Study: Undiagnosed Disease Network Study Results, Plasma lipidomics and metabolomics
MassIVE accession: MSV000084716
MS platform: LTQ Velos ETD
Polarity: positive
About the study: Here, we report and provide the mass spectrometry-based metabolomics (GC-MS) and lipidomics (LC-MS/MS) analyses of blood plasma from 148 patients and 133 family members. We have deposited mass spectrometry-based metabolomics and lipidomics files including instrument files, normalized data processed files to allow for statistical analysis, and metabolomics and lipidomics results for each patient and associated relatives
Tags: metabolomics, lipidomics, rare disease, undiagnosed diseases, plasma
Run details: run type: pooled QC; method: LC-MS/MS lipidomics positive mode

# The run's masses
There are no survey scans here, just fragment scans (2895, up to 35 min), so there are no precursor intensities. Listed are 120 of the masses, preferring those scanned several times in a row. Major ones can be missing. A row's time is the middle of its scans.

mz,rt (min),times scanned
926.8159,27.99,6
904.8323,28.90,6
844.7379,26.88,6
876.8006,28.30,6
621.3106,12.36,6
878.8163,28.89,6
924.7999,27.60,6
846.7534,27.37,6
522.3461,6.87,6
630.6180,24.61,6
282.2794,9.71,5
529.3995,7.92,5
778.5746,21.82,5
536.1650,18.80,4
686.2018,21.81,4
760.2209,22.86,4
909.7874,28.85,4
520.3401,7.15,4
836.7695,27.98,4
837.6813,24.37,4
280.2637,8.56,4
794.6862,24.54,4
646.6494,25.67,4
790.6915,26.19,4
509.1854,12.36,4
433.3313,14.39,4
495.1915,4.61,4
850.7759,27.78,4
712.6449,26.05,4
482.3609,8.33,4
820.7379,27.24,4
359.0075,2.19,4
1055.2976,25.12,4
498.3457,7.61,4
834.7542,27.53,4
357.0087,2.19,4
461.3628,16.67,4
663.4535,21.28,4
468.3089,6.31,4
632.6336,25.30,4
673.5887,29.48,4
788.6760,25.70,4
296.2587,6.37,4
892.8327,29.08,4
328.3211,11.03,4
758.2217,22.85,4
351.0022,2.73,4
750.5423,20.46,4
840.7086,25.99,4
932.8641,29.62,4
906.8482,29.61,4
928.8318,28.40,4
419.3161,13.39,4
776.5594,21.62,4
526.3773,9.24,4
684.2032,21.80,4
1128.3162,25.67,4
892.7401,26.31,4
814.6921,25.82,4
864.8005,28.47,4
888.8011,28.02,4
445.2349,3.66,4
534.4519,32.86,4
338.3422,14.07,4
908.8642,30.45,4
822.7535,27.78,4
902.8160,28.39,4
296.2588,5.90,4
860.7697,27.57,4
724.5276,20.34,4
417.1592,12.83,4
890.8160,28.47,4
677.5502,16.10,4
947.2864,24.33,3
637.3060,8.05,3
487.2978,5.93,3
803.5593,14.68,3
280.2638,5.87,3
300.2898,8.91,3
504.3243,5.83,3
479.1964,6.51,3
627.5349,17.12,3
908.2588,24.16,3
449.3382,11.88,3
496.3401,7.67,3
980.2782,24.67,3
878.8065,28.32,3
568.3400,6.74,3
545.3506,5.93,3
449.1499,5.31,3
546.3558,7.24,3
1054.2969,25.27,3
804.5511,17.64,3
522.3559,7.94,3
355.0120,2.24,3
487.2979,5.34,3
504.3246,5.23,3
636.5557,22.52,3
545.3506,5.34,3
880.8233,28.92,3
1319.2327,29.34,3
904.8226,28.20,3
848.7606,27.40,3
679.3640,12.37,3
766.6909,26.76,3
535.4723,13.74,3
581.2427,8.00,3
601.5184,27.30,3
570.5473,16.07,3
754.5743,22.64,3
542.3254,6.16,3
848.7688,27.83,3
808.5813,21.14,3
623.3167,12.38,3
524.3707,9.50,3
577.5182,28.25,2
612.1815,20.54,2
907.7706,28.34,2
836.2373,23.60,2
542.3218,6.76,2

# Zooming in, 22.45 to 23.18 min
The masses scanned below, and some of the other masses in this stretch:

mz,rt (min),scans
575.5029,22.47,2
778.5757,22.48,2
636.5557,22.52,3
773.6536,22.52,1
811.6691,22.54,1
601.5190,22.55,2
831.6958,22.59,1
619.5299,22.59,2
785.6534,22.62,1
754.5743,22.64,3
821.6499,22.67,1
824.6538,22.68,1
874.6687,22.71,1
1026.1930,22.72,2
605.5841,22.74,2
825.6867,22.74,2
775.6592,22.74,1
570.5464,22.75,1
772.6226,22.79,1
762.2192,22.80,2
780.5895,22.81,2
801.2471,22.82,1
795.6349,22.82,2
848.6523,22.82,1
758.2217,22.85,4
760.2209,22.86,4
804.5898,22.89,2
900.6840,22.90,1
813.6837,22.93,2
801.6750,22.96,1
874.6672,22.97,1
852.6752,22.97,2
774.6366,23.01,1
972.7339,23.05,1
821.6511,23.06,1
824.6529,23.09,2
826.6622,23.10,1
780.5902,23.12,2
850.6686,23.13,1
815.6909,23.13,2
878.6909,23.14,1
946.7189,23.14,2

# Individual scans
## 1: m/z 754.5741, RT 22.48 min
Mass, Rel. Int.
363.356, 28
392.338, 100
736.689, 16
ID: Ion formula C43H81NO7P+; adduct and structure open. A better scan would help confirm this.

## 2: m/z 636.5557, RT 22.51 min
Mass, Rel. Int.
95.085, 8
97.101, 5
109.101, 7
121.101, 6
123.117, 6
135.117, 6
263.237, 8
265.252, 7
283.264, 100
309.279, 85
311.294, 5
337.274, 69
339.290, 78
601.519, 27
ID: diacylglycerol; DG 18:1_18:2; C39H70O5; [M+NH4]+.
Peaks:
601.519: C39H69O4+ (loss of H2O + NH3)
339.290: C21H39O3+
337.274: C21H37O3+
311.294: C20H39O2+
309.279: C20H37O2+
283.264: C18H35O2+
265.252: C18H33O+
263.237: C18H31O+
135.117: C10H15+
123.117: C9H15+
121.101: C9H13+
109.101: C8H13+
97.101: C7H13+
95.085: C7H11+

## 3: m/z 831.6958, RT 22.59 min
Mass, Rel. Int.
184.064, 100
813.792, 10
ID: Ion C47H96N2O7P+, likely [M+H]+ of C47H95N2O7P; structure open. A better scan would help confirm this. (p = 0.77)

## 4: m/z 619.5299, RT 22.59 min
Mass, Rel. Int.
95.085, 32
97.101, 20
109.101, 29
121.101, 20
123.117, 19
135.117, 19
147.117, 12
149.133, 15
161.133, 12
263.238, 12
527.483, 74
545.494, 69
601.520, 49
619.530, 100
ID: Elutes with scan 2, and together they fit one molecule, C39H70O5, as [M+NH4]+ there and [M+H]+ here. So this ion is probably C39H71O5+.
Peaks:
619.530: precursor
601.520: C39H69O4+ (loss of H2O)
545.494: C36H65O3+ (loss of C3H6O2)
527.483: C36H63O2+ (loss of C3H8O3)
263.238: C18H31O+
161.133: C12H17+
149.133: C11H17+
147.117: C11H15+
135.117: C10H15+
123.117: C9H15+
121.101: C9H13+
109.101: C8H13+
97.101: C7H13+
95.085: C7H11+

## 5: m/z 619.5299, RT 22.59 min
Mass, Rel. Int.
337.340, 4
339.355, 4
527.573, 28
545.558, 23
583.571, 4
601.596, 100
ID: Appears at about the same time as scan 2, and the two masses fit one molecule, C39H70O5, as [M+NH4]+ there and [M+H]+ here. Without that clue: Reads as inorganic or metal-containing ion. (p = 0.80)

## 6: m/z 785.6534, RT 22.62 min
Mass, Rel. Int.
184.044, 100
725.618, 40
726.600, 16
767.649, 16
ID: Likely the lipid SM 40:2;O2 (C45H89N2O6P, [M+H]+). A better scan would help confirm this. (p = 0.72).
Peaks:
725.618: C44H86O5P+ (loss of CH4N2O)

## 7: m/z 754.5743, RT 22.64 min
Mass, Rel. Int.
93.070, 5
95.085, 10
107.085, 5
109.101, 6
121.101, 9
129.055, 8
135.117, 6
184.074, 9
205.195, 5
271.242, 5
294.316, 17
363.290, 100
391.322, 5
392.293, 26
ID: Ion formula C43H81NO7P+; adduct and structure open. (p = 1.00).
Peaks:
391.322: C25H43O3+
363.290: C23H39O3+
294.316: C20H40N+
271.242: C20H31+
205.195: C15H25+
184.074: C5H15NO4P+
135.117: C10H15+
129.055: C6H9O3+
121.101: C9H13+
109.101: C8H13+
107.085: C8H11+
95.085: C7H11+
93.070: C7H9+

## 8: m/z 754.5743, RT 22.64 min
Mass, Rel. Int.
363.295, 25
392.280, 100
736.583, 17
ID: Best ion formula, uncertain: C43H81NO7P+. A better scan would help confirm this. (p = 0.86).
Peaks:
392.280: C23H38NO4+

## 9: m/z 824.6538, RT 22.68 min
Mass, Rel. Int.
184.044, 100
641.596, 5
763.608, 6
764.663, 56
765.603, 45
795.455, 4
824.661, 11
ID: Ion C48H91NO7P+, likely [M+H]+ of C48H90NO7P; structure open. A better scan would help confirm this. (p = 0.85).
Peaks:
824.661: precursor
765.603: C45H84NO6P+•

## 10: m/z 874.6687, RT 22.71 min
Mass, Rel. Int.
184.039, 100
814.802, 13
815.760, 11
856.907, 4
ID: Likely the lipid PC O-44:7 (C52H92NO7P, [M+H]+). A better scan would help confirm this. (p = 0.71).
Peaks:
184.039: C11H6NO2+

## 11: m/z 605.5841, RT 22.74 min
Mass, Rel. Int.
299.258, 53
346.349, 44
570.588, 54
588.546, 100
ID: Reads as inorganic or metal-containing ion. (p = 0.80)

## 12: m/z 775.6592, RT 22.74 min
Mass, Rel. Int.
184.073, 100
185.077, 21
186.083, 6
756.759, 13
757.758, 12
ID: Tentatively the lipid SM 39:1;O2 (C44H89N2O6P, [M+H]+). The selected precursor is its M+2 isotope peak. (p = 0.62)

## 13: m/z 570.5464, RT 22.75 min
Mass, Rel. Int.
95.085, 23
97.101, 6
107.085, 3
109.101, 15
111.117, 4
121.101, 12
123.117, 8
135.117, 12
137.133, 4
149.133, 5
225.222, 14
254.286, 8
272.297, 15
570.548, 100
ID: Best ion formula, uncertain: C35H72NO4+. A better scan would help confirm this. (p = 0.77).
Peaks:
570.548: precursor
225.222: C15H29O+
149.133: C11H17+
137.133: C10H17+
135.117: C10H15+
123.117: C9H15+
121.101: C9H13+
111.117: C8H15+
109.101: C8H13+
107.085: C8H11+
97.101: C7H13+
95.085: C7H11+

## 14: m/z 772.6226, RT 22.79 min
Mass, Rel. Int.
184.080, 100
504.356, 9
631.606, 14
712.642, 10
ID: Best ion formula, uncertain: C44H87NO7P+.

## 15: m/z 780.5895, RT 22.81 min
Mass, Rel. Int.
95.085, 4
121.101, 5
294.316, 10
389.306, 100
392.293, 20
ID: Ion formula C45H83NO7P+; adduct and structure open. (p = 1.00).
Peaks:
389.306: C25H41O3+
294.316: C20H40N+
121.101: C9H13+
95.085: C7H11+

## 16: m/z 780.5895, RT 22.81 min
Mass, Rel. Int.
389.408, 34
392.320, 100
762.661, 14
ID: Best ion formula, uncertain: C45H83NO7P+. A better scan would help confirm this. (p = 0.87)

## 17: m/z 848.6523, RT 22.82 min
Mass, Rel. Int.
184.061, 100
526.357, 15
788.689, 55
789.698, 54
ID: Ion formula C50H91NO7P+; adduct and structure open. A better scan would help confirm this.

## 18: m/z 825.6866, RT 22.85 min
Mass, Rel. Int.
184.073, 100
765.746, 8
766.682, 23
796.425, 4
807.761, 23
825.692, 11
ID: Precursor ion composition C48H94N2O6P+; no structure assigned.
Peaks:
825.692: precursor
766.682: C47H93NO4P+ (loss of CHNO2)
184.073: C5H15NO4P+

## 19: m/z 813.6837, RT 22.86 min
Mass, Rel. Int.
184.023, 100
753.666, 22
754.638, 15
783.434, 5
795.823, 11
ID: Ion formula C47H94N2O6P+; adduct and structure open. A better scan would help confirm this.

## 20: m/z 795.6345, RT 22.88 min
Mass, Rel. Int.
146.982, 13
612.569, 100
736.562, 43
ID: Ion C44H89N2NaO6P+, likely [M+Na]+ of C44H89N2O6P; structure open. (p = 0.76).
Peaks:
736.562: C41H80NNaO6P+ (loss of C3H9N)
146.982: C2H5NaO4P+

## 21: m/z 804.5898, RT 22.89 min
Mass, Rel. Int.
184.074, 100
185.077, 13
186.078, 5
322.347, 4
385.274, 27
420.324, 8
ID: Ion formula C47H83NO7P+; adduct and structure open. (p = 0.98).
Peaks:
385.274: C25H37O3+
322.347: C22H44N+
184.074: C5H15NO4P+

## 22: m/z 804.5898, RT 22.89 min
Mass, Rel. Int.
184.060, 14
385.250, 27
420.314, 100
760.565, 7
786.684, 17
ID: Ion formula C47H83NO7P+; adduct and structure open. A better scan would help confirm this. (p = 0.96).
Peaks:
760.565: C45H79NO6P+ (loss of C2H4O)
385.250: C21H38O4P+
184.060: C8H10NO4+

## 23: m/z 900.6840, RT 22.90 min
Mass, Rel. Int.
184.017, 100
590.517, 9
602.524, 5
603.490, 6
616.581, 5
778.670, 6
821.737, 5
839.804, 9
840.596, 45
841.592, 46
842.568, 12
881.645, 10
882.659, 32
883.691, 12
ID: Best ion formula, uncertain: C54H95NO7P+. A better scan would help confirm this.

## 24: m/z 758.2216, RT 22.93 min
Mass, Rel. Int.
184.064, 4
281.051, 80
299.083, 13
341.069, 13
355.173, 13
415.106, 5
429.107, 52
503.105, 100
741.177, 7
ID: Reads as siloxane background ion. A better scan would help confirm this. (p = 0.93)

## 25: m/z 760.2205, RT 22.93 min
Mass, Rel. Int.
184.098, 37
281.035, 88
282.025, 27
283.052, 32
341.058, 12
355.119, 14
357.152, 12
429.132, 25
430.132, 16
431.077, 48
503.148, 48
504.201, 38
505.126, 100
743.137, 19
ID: Reads as siloxane background ion. A better scan would help confirm this. (p = 0.93)

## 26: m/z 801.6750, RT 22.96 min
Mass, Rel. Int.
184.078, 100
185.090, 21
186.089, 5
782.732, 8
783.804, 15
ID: Best ion formula, uncertain: C46H92N2O6P+. The selected precursor is its M+2 isotope peak.

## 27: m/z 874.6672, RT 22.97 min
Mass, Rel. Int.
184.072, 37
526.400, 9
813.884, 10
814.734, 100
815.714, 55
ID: Best ion formula, uncertain: C52H93NO7P+. Some main peaks are unassigned, so the spectrum may be mixed.

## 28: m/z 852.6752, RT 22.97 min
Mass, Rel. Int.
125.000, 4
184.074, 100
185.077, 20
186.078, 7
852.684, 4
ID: Likely the lipid PC O-42:5 (C50H92NO7P, [M+H]+). The selected precursor is its M+2 isotope peak. (p = 0.75)

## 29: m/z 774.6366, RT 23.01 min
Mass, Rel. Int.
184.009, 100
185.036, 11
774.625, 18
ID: Best ion formula, uncertain: C44H89NO7P+. A better scan would help confirm this. Some main peaks are unassigned, so the spectrum may be mixed.

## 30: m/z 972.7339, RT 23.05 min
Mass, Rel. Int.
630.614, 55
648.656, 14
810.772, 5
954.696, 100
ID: Ion formula C54H102NO13+; adduct and structure open. (p = 0.94).
Peaks:
954.696: C54H98O13+•
648.656: C47H84+•

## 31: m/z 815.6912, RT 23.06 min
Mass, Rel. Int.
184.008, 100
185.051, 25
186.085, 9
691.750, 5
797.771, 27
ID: Best ion formula, uncertain: C47H94N2O6P+. The selected precursor is its M+2 isotope peak.

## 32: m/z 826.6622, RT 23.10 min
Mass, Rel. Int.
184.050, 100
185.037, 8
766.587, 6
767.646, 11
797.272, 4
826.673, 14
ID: Best ion formula, uncertain: C48H91NO7P+. The selected precursor is its M+2 isotope peak. (p = 0.50)

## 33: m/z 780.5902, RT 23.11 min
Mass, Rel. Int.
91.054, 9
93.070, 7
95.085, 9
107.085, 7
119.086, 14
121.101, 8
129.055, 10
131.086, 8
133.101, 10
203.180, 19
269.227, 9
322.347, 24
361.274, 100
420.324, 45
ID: Ion formula C45H83NO7P+; adduct and structure open. (p = 1.00). Likely class: Glycerophospholipids.
Peaks:
361.274: C23H37O3+
322.347: C22H44N+
269.227: C20H29+
203.180: C15H23+
133.101: C10H13+
131.086: C10H11+
129.055: C6H9O3+
121.101: C9H13+
119.086: C9H11+
107.085: C8H11+
95.085: C7H11+
93.070: C7H9+
91.054: C7H7+

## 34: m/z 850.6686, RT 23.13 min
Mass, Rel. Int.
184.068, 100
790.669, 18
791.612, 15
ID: Best ion formula, uncertain: C50H93NO7P+. Some main peaks are unassigned, so the spectrum may be mixed.

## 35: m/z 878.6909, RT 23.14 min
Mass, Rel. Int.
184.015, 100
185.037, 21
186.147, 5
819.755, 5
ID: Best ion formula, uncertain: C52H95NO7P+. The selected precursor is its M+2 isotope peak. (p = 0.50)

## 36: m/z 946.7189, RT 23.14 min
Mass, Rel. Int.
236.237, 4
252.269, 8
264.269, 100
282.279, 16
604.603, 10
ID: Ion C52H100NO13+, likely [M+H]+ of C52H99NO13; structure open. (p = 0.97). Likely class: Sphingolipids.
Peaks:
604.603: C40H78NO2+
282.279: C18H36NO+
264.269: C18H34N+
252.269: C17H34N+
236.237: C16H30N+

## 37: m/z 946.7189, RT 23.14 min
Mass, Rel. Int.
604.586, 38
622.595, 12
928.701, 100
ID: Ion formula C52H100NO13+; adduct and structure open. A better scan would help confirm this.

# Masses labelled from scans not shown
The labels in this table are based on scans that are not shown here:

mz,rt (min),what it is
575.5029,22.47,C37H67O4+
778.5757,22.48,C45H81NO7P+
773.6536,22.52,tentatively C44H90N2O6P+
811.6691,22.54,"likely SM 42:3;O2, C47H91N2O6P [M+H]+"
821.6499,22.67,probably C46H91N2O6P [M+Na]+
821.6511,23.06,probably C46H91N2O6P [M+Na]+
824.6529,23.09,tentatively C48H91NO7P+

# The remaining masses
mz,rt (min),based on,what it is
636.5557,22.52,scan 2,"DG 18:1_18:2, C39H70O5 [M+NH4]+"
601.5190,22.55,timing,probably [M+H-H2O]+ of the molecule that gives 636.5557 (DG 18:1_18:2)
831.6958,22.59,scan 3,probably C47H95N2O7P [M+H]+
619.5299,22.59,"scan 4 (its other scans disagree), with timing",probably [M+H]+ of the molecule that gives 636.5557 (DG 18:1_18:2)
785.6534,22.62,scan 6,"likely SM 40:2;O2, C45H89N2O6P [M+H]+"
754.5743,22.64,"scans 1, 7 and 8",probably C43H81NO7P+
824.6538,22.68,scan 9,probably C48H90NO7P [M+H]+
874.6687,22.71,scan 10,"likely PC O-44:7, C52H92NO7P [M+H]+"
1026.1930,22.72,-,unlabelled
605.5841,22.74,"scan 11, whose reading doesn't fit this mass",unlabelled
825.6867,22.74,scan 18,C48H94N2O6P+
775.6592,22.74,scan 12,perhaps an isotope peak of C44H90N2O6P+
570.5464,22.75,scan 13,tentatively C35H72NO4+
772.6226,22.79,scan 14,tentatively C44H87NO7P+
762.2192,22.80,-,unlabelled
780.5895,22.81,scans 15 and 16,C45H83NO7P+
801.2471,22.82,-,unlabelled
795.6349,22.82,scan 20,probably C44H89N2O6P [M+Na]+
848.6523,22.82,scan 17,probably C50H91NO7P+
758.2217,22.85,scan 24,probably a siloxane background ion
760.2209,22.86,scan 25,probably a siloxane background ion
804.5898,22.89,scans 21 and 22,C47H83NO7P+
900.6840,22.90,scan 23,tentatively C54H95NO7P+
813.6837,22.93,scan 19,probably C47H94N2O6P+
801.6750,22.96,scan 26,perhaps an isotope peak of C46H92N2O6P+
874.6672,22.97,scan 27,tentatively C52H93NO7P+ (the spectrum may be mixed)
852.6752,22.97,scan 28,perhaps an isotope peak of C50H93NO7P+
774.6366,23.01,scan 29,tentatively C44H89NO7P+ (the spectrum may be mixed)
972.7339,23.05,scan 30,C54H102NO13+
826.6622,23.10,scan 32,perhaps an isotope peak of C48H91NO7P+
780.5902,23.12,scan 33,C45H83NO7P+
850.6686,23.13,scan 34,tentatively C50H93NO7P+ (the spectrum may be mixed)
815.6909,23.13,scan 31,perhaps an isotope peak of C47H94N2O6P+
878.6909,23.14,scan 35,perhaps an isotope peak of C52H95NO7P+
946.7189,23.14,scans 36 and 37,probably C52H99NO13 [M+H]+

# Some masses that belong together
- At 22.52 min, 3 masses probably come from one molecule, DG 18:1_18:2 (C39H70O5): 636.5557 [M+NH4]+, 619.5299 [M+H]+ and 601.5190 [M+H-H2O]+.